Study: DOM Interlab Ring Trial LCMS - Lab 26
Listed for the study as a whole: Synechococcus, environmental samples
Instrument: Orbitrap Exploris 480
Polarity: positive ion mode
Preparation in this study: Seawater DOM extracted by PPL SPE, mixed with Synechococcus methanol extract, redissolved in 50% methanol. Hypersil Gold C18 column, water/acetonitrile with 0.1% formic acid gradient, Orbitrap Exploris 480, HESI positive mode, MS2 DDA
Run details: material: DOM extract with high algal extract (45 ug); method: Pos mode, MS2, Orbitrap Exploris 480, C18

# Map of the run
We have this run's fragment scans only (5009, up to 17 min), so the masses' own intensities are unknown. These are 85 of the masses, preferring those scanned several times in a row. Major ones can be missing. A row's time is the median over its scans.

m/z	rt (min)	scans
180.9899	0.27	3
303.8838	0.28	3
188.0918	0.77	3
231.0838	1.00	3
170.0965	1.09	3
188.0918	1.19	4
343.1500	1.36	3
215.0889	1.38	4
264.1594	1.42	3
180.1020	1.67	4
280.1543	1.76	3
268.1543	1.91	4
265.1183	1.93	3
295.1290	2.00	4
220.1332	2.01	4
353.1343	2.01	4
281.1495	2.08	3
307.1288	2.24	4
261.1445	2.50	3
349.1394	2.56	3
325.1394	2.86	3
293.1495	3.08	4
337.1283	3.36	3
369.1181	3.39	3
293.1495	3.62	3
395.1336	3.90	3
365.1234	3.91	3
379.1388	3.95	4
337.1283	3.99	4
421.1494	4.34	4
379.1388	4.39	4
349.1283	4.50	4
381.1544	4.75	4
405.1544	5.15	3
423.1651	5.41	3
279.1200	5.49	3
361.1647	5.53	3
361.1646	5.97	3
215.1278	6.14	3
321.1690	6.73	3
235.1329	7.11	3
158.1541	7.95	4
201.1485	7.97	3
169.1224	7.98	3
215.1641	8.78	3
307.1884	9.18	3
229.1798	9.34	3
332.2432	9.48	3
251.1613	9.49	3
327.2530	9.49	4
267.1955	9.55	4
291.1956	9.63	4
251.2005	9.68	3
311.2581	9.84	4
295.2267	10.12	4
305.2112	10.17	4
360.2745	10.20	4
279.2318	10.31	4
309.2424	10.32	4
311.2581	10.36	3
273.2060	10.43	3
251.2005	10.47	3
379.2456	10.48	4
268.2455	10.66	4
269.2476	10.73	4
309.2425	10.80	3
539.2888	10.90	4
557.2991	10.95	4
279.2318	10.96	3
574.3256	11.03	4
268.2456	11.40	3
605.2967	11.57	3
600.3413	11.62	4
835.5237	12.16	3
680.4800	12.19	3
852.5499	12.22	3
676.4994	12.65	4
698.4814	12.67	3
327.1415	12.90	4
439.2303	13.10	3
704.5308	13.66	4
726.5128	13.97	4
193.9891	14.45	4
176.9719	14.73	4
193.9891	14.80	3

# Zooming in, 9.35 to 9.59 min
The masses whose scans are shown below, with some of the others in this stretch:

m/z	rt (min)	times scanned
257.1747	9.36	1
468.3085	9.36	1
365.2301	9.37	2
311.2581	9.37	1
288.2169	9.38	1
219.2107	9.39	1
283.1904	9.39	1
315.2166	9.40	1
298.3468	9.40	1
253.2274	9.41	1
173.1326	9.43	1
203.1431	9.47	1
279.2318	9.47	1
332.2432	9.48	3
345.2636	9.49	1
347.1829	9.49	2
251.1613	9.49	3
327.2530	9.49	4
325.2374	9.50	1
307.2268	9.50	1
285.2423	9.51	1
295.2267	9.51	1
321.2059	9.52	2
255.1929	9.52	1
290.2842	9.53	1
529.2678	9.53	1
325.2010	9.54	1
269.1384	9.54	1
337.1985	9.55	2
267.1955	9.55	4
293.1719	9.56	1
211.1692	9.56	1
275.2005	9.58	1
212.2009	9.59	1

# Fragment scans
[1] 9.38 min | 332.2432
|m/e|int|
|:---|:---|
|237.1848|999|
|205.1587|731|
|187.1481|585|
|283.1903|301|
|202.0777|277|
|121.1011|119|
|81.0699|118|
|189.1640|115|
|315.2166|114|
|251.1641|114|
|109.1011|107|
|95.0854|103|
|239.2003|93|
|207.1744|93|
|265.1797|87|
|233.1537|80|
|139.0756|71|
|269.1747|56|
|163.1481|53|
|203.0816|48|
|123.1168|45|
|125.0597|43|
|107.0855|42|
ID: Composition C17H34NO5+; not identified further. Confidence 1.00.
Annotated peaks:
315.2166 = C17H31O5+ (loss of NH3)
283.1903 = C16H27O4+
269.1747 = C15H25O4+
265.1797 = C16H25O3+
251.1641 = C15H23O3+
239.2003 = C15H27O2+ (loss of C2H7NO3)
237.1848 = C15H25O2+
233.1537 = C15H21O2+
207.1744 = C14H23O+
205.1587 = C14H21O+
189.1640 = C14H21+
187.1481 = C14H19+
163.1481 = C12H19+
139.0756 = C8H11O2+
125.0597 = C7H9O2+
123.1168 = C9H15+
109.1011 = C8H13+
107.0855 = C8H11+
95.0854 = C7H11+
81.0699 = C6H9+

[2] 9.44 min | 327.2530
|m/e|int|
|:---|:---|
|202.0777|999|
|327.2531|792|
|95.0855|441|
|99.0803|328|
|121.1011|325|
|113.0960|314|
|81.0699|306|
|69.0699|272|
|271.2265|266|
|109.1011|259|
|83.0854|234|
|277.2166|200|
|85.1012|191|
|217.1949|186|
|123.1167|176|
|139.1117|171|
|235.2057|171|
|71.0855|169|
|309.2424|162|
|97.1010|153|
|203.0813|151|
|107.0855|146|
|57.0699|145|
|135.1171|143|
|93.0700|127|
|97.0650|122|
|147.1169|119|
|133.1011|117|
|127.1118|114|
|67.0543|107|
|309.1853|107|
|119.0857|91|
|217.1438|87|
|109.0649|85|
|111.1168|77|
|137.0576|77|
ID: C19H35O4+; most likely C19H34O4 as [M+H]+. No structure assigned. Confidence 0.79.
Annotated peaks:
327.2531 = C19H35O4+ precursor
309.2424 = C19H33O3+ (loss of H2O)
277.2166 = C18H29O2+
271.2265 = C16H31O3+ (loss of C3H4O)
235.2057 = C16H27O+ (loss of C3H8O3)
217.1949 = C16H25+
217.1438 = C11H21O4+ (loss of C8H14)
147.1169 = C11H15+
139.1117 = C9H15O+ (loss of C10H20O3)
135.1171 = C10H15+ (loss of C9H20O4)
133.1011 = C10H13+
127.1118 = C8H15O+
123.1167 = C9H15+
119.0857 = C9H11+
113.0960 = C7H13O+
111.1168 = C8H15+
109.1011 = C8H13+
109.0649 = C7H9O+
107.0855 = C8H11+
99.0803 = C6H11O+
97.1010 = C7H13+
97.0650 = C6H9O+
95.0855 = C7H11+
93.0700 = C7H9+
85.1012 = C6H13+
83.0854 = C6H11+
81.0699 = C6H9+
71.0855 = C5H11+
69.0699 = C5H9+
67.0543 = C5H7+
57.0699 = C4H9+

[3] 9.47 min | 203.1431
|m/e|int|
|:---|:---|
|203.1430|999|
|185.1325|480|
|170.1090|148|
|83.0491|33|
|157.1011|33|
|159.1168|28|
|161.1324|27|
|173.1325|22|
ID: Composition C14H19O+; not identified further. Confidence 1.00.
Annotated peaks:
203.1430 = C14H19O+ precursor
185.1325 = C14H17+ (loss of H2O)
173.1325 = C13H17+ (loss of CH2O)
170.1090 = C13H14+•
161.1324 = C12H17+ (loss of C2H2O)
159.1168 = C12H15+ (loss of C2H4O)
157.1011 = C12H13+ (loss of C2H6O)
83.0491 = C5H7O+ (loss of C9H12)

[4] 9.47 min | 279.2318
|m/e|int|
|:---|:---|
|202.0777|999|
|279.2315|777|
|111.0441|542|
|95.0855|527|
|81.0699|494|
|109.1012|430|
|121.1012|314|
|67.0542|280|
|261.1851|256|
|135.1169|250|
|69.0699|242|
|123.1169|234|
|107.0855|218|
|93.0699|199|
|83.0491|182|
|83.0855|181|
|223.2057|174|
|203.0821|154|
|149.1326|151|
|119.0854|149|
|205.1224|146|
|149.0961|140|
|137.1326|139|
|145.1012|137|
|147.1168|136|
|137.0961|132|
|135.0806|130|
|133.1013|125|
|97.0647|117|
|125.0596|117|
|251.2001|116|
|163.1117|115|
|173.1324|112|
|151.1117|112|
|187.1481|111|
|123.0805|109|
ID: Composition C18H31O2+; not identified further. Confidence 1.00.
Annotated peaks:
279.2315 = C18H31O2+ precursor
251.2001 = C16H27O2+ (loss of C2H4)
223.2057 = C15H27O+ (loss of C3H4O)
163.1117 = C11H15O+ (loss of C7H16O)
151.1117 = C10H15O+ (loss of C8H16O)
149.1326 = C11H17+ (loss of C7H14O2)
149.0961 = C10H13O+ (loss of C8H18O)
147.1168 = C11H15+ (loss of C7H16O2)
145.1012 = C11H13+
137.1326 = C10H17+ (loss of C8H14O2)
137.0961 = C9H13O+ (loss of C9H18O)
135.1169 = C10H15+ (loss of C8H16O2)
135.0806 = C9H11O+ (loss of C9H20O)
133.1013 = C10H13+ (loss of C8H18O2)
125.0596 = C7H9O2+ (loss of C11H22)
123.1169 = C9H15+ (loss of C9H16O2)
119.0854 = C9H11+ (loss of C9H20O2)
111.0441 = C6H7O2+ (loss of C12H24)
109.1012 = C8H13+ (loss of C10H18O2)
107.0855 = C8H11+ (loss of C10H20O2)
97.0647 = C6H9O+ (loss of C12H22O)
95.0855 = C7H11+ (loss of C11H20O2)
93.0699 = C7H9+ (loss of C11H22O2)
83.0855 = C6H11+ (loss of C12H20O2)
83.0491 = C5H7O+ (loss of C13H24O)
81.0699 = C6H9+ (loss of C12H22O2)
69.0699 = C5H9+
67.0542 = C5H7+

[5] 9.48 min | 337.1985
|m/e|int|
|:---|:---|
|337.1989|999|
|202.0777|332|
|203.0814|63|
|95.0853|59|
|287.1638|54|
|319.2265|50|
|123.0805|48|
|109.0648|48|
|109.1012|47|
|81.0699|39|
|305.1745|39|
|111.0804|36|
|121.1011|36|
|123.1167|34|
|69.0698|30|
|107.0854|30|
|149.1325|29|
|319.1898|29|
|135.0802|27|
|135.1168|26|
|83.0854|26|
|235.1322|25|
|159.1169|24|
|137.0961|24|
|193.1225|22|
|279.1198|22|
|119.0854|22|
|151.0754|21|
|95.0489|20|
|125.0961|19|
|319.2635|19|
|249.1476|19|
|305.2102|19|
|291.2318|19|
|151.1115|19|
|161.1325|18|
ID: Tentative composition C17H30NaO5+.

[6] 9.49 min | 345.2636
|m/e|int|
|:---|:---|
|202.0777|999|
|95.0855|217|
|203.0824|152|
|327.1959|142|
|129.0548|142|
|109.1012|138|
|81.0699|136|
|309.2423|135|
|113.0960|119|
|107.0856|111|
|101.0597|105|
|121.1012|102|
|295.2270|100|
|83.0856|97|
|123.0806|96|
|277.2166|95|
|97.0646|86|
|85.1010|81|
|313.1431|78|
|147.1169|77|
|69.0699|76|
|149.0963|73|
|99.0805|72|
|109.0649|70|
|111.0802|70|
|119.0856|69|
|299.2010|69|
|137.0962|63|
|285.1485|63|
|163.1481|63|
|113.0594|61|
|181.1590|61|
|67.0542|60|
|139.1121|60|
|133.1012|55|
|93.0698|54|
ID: Tentative composition C19H37O5+.

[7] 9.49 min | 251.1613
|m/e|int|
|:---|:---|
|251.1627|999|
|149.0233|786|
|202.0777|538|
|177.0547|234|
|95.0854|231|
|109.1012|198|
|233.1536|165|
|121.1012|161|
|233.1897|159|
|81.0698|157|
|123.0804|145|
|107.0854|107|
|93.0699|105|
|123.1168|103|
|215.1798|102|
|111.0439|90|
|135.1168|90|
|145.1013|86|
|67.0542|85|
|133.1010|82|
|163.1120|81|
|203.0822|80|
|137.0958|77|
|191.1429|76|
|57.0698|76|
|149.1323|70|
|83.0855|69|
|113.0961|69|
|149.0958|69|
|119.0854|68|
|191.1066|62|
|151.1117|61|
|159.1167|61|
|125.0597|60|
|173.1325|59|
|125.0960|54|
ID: Tentative composition C13H24NaO3+.

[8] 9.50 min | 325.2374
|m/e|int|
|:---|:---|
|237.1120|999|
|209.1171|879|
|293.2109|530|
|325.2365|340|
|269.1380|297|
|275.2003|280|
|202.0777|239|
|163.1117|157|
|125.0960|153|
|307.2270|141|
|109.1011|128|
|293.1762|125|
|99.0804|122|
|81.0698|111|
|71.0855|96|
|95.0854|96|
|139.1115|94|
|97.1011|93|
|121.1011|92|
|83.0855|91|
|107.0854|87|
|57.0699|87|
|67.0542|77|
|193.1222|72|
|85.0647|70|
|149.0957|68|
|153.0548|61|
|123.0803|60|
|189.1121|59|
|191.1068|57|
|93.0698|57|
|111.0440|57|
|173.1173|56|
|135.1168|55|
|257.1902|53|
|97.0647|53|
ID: C19H33O4+; most likely C19H32O4 as [M+H]+. No structure assigned. Confidence 0.76.
Annotated peaks:
325.2365 = C19H33O4+ precursor
307.2270 = C19H31O3+ (loss of H2O)
293.2109 = C18H29O3+ (loss of CH4O)
275.2003 = C18H27O2+
257.1902 = C18H25O+
209.1171 = C12H17O3+ (loss of C7H16O)
193.1222 = C12H17O2+ (loss of C7H16O2)
189.1121 = C9H17O4+ (loss of C10H16)
173.1173 = C9H17O3+ (loss of C10H16O)
163.1117 = C11H15O+ (loss of C8H18O3)
153.0548 = C8H9O3+ (loss of C11H24O)
149.0957 = C10H13O+ (loss of C9H20O3)
139.1115 = C9H15O+ (loss of C10H18O3)
135.1168 = C10H15+ (loss of C9H18O4)
125.0960 = C8H13O+
111.0440 = C6H7O2+
109.1011 = C8H13+
107.0854 = C8H11+
99.0804 = C6H11O+
97.1011 = C7H13+
97.0647 = C6H9O+
95.0854 = C7H11+
93.0698 = C7H9+
85.0647 = C5H9O+
83.0855 = C6H11+
81.0698 = C6H9+
71.0855 = C5H11+
67.0542 = C5H7+
57.0699 = C4H9+

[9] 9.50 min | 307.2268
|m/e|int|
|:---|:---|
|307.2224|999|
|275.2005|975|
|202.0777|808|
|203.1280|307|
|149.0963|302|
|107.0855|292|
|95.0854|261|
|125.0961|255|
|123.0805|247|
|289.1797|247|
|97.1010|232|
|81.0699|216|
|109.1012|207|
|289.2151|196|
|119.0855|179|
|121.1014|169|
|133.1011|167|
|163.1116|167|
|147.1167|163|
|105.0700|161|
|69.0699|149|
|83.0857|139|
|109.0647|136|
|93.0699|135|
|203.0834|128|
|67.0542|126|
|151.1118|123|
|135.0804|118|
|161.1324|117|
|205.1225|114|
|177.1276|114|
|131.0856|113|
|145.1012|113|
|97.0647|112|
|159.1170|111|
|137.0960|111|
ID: Appears at about the same time as scan 8, and the two masses fit one molecule, C19H32O4, as [M+H]+ there and [M+H-H2O]+ here. So this ion is probably C19H31O3+.
Annotated peaks:
275.2005 = C18H27O2+ (loss of CH4O)
205.1225 = C13H17O2+ (loss of C6H14O)
177.1276 = C12H17O+ (loss of C7H14O2)
163.1116 = C11H15O+ (loss of C8H16O2)
161.1324 = C12H17+ (loss of C7H14O3)
159.1170 = C12H15+ (loss of C7H16O3)
151.1118 = C10H15O+ (loss of C9H16O2)
149.0963 = C10H13O+ (loss of C9H18O2)
147.1167 = C11H15+ (loss of C8H16O3)
145.1012 = C11H13+ (loss of C8H18O3)
137.0960 = C9H13O+ (loss of C10H18O2)
135.0804 = C9H11O+ (loss of C10H20O2)
133.1011 = C10H13+ (loss of C9H18O3)
131.0856 = C10H11+ (loss of C9H20O3)
125.0961 = C8H13O+ (loss of C11H18O2)
119.0855 = C9H11+ (loss of C10H20O3)
109.1012 = C8H13+ (loss of C11H18O3)
109.0647 = C7H9O+ (loss of C12H22O2)
107.0855 = C8H11+
105.0700 = C8H9+
97.1010 = C7H13+
97.0647 = C6H9O+
95.0854 = C7H11+
93.0699 = C7H9+
83.0857 = C6H11+
81.0699 = C6H9+
69.0699 = C5H9+
67.0542 = C5H7+

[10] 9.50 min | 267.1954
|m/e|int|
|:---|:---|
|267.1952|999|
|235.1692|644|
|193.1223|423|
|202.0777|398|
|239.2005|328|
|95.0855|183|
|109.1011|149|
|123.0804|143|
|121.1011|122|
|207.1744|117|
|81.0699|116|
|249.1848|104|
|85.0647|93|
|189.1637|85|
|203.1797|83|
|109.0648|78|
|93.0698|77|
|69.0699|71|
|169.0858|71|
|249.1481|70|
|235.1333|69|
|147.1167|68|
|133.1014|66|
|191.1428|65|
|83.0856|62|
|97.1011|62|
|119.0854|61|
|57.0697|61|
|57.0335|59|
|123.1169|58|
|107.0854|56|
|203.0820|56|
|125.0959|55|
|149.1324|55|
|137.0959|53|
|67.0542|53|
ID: Composition C16H27O3+; not identified further. Confidence 1.00.
Annotated peaks:
267.1952 = C16H27O3+ precursor
249.1848 = C16H25O2+ (loss of H2O)
239.2005 = C15H27O2+ (loss of CO)
235.1692 = C15H23O2+ (loss of CH4O)
207.1744 = C14H23O+ (loss of C2H4O2)
203.1797 = C15H23+ (loss of CH2O2 + H2O)
193.1223 = C12H17O2+ (loss of C4H10O)
191.1428 = C13H19O+ (loss of C3H8O2)
189.1637 = C14H21+ (loss of C2H6O3)
169.0858 = C9H13O3+ (loss of C7H14)
149.1324 = C11H17+ (loss of C5H10O3)
147.1167 = C11H15+ (loss of C5H12O3)
137.0959 = C9H13O+ (loss of C7H14O2)
133.1014 = C10H13+ (loss of C6H14O3)
125.0959 = C8H13O+ (loss of C8H14O2)
123.1169 = C9H15+ (loss of C7H12O3)
119.0854 = C9H11+ (loss of C7H16O3)
109.1011 = C8H13+ (loss of C8H14O3)
109.0648 = C7H9O+ (loss of C9H18O2)
107.0854 = C8H11+ (loss of C8H16O3)
97.1011 = C7H13+ (loss of C9H14O3)
95.0855 = C7H11+ (loss of C9H16O3)
93.0698 = C7H9+ (loss of C9H18O3)
85.0647 = C5H9O+ (loss of C11H18O2)
83.0856 = C6H11+ (loss of C10H16O3)
81.0699 = C6H9+ (loss of C10H18O3)
69.0699 = C5H9+ (loss of C11H18O3)
67.0542 = C5H7+
57.0697 = C4H9+
57.0335 = C3H5O+

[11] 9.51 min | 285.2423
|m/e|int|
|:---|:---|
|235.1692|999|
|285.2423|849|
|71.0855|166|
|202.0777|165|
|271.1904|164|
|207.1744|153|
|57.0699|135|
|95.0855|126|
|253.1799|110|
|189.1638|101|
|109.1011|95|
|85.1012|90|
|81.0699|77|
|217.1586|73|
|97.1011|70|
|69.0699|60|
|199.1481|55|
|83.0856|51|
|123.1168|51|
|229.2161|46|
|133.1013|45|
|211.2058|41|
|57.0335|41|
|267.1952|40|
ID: Tentative composition C17H33O3+.

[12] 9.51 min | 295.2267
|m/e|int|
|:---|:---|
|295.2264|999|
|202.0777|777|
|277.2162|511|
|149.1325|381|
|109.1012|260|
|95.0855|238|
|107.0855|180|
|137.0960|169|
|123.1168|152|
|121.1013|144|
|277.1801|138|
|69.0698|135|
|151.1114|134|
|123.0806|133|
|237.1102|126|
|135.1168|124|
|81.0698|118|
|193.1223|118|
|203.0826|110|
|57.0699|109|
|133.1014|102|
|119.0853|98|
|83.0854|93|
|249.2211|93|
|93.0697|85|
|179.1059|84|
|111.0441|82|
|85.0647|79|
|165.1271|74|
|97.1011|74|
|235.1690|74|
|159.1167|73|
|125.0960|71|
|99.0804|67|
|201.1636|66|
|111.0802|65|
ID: C18H31O3+; most likely C18H30O3 as [M+H]+. No structure assigned. Confidence 0.88.
Annotated peaks:
295.2264 = C18H31O3+ precursor
277.2162 = C18H29O2+ (loss of H2O)
249.2211 = C17H29O+ (loss of CH2O2)
235.1690 = C15H23O2+ (loss of C3H8O)
201.1636 = C15H21+
193.1223 = C12H17O2+ (loss of C6H14O)
179.1059 = C11H15O2+ (loss of C7H16O)
165.1271 = C11H17O+ (loss of C7H14O2)
159.1167 = C12H15+
151.1114 = C10H15O+ (loss of C8H16O2)
149.1325 = C11H17+ (loss of C7H14O3)
137.0960 = C9H13O+ (loss of C9H18O2)
135.1168 = C10H15+ (loss of C8H16O3)
133.1014 = C10H13+ (loss of C8H18O3)
125.0960 = C8H13O+ (loss of C10H18O2)
123.1168 = C9H15+ (loss of C9H16O3)
119.0853 = C9H11+ (loss of C9H20O3)
111.0802 = C7H11O+ (loss of C11H20O2)
111.0441 = C6H7O2+ (loss of C12H24O)
109.1012 = C8H13+ (loss of C10H18O3)
107.0855 = C8H11+ (loss of C10H20O3)
99.0804 = C6H11O+ (loss of C12H20O2)
97.1011 = C7H13+ (loss of C11H18O3)
95.0855 = C7H11+
93.0697 = C7H9+
85.0647 = C5H9O+
83.0854 = C6H11+
81.0698 = C6H9+
69.0698 = C5H9+
57.0699 = C4H9+

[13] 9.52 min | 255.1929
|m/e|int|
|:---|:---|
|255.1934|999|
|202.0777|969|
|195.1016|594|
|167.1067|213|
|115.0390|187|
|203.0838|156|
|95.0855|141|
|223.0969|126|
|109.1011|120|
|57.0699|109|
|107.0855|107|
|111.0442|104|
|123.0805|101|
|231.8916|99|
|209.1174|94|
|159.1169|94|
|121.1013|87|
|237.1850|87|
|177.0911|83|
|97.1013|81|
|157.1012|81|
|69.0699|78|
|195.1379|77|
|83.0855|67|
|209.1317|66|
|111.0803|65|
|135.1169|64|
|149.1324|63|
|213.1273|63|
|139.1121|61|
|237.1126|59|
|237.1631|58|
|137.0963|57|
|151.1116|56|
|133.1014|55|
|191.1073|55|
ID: Fragments with one fitting formula: 57.0699 C4H9+.

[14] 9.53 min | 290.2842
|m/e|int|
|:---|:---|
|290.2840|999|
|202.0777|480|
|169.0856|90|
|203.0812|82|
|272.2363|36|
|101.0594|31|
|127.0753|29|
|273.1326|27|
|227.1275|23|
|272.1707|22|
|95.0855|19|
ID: No annotation.

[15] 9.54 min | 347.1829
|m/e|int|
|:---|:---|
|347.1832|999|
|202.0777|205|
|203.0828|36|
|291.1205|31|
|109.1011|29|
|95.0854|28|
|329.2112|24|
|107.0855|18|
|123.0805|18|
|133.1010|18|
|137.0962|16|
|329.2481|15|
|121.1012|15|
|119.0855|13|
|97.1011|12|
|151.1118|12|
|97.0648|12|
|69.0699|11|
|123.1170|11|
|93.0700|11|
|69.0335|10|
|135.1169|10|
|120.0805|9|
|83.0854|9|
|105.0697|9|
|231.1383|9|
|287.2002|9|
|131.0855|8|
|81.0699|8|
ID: Composition C18H28NaO5+; not identified further. This ion alone may not settle the call.

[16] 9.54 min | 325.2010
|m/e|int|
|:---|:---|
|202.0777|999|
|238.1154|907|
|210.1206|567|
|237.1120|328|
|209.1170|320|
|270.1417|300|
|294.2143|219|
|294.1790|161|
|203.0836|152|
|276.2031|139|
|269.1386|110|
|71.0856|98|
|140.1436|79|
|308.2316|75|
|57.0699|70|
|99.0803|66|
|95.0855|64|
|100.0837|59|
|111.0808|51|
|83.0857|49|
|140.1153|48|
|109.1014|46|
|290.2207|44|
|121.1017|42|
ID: Tentative composition C18H29O5+. This scan alone may not settle the call. Much of the strong signal is not assigned to this ion.

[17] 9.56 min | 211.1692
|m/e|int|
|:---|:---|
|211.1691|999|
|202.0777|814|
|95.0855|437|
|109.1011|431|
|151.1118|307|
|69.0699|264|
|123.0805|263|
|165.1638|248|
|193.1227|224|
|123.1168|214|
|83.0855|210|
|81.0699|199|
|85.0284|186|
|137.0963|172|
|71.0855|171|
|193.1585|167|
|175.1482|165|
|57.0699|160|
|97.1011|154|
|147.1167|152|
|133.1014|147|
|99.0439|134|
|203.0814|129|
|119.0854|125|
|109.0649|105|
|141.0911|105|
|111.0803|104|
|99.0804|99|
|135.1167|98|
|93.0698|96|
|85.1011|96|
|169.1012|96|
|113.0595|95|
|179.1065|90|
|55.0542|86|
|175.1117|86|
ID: Composition C13H23O2+; not identified further. Confidence 1.00.
Annotated peaks:
211.1691 = C13H23O2+ precursor
193.1585 = C13H21O+ (loss of H2O)
175.1482 = C13H19+ (loss of 2 H2O)
165.1638 = C12H21+ (loss of CH2O2)
151.1118 = C10H15O+ (loss of C3H8O)
147.1167 = C11H15+
141.0911 = C8H13O2+ (loss of C5H10)
137.0963 = C9H13O+ (loss of C4H10O)
135.1167 = C10H15+ (loss of C3H8O2)
133.1014 = C10H13+
123.1168 = C9H15+ (loss of C4H8O2)
113.0595 = C6H9O2+ (loss of C7H14)
111.0803 = C7H11O+ (loss of C6H12O)
109.1011 = C8H13+ (loss of C5H10O2)
109.0649 = C7H9O+ (loss of C6H14O)
99.0804 = C6H11O+ (loss of C7H12O)
99.0439 = C5H7O2+ (loss of C8H16)
97.1011 = C7H13+ (loss of C6H10O2)
95.0855 = C7H11+ (loss of C6H12O2)
93.0698 = C7H9+ (loss of C6H14O2)
85.1011 = C6H13+ (loss of C7H10O2)
85.0284 = C4H5O2+ (loss of C9H18)
83.0855 = C6H11+ (loss of C7H12O2)
81.0699 = C6H9+ (loss of C7H14O2)
71.0855 = C5H11+ (loss of C8H12O2)
69.0699 = C5H9+ (loss of C8H14O2)
57.0699 = C4H9+ (loss of C9H14O2)
55.0542 = C4H7+ (loss of C9H16O2)

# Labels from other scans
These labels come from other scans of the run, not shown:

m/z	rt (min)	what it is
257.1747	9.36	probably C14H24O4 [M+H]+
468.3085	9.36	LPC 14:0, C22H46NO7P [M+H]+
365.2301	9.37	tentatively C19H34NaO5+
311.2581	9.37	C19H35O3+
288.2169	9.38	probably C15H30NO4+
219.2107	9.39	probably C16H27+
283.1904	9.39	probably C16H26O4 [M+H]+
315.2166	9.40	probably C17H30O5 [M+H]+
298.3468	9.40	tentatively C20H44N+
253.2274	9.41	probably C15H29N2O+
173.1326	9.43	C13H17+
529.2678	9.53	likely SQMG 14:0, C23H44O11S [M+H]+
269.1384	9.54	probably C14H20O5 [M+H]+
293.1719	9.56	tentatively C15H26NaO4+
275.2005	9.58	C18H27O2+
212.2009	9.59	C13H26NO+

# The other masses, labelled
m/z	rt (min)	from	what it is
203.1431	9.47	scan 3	C14H19O+
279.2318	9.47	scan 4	C18H31O2+
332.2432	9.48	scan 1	C17H34NO5+
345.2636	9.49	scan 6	tentatively C19H37O5+
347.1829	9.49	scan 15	probably C18H28NaO5+
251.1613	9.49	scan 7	tentatively C13H24NaO3+
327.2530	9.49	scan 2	probably C19H34O4 [M+H]+
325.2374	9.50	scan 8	probably C19H32O4 [M+H]+
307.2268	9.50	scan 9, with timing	probably [M+H-H2O]+ of the molecule that gives 325.2374 (C19H32O4)
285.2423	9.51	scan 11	tentatively C17H33O3+
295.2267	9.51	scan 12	probably C18H30O3 [M+H]+
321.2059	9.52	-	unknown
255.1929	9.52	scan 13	unknown
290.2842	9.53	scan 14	unknown
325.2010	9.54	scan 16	tentatively C18H29O5+ (the spectrum may be mixed)
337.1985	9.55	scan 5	tentatively C17H30NaO5+
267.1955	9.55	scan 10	C16H27O3+
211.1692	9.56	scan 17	C13H23O2+

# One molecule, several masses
- At 9.50 min, 2 masses probably come from one molecule, C19H32O4: 325.2374 [M+H]+ and 307.2268 [M+H-H2O]+.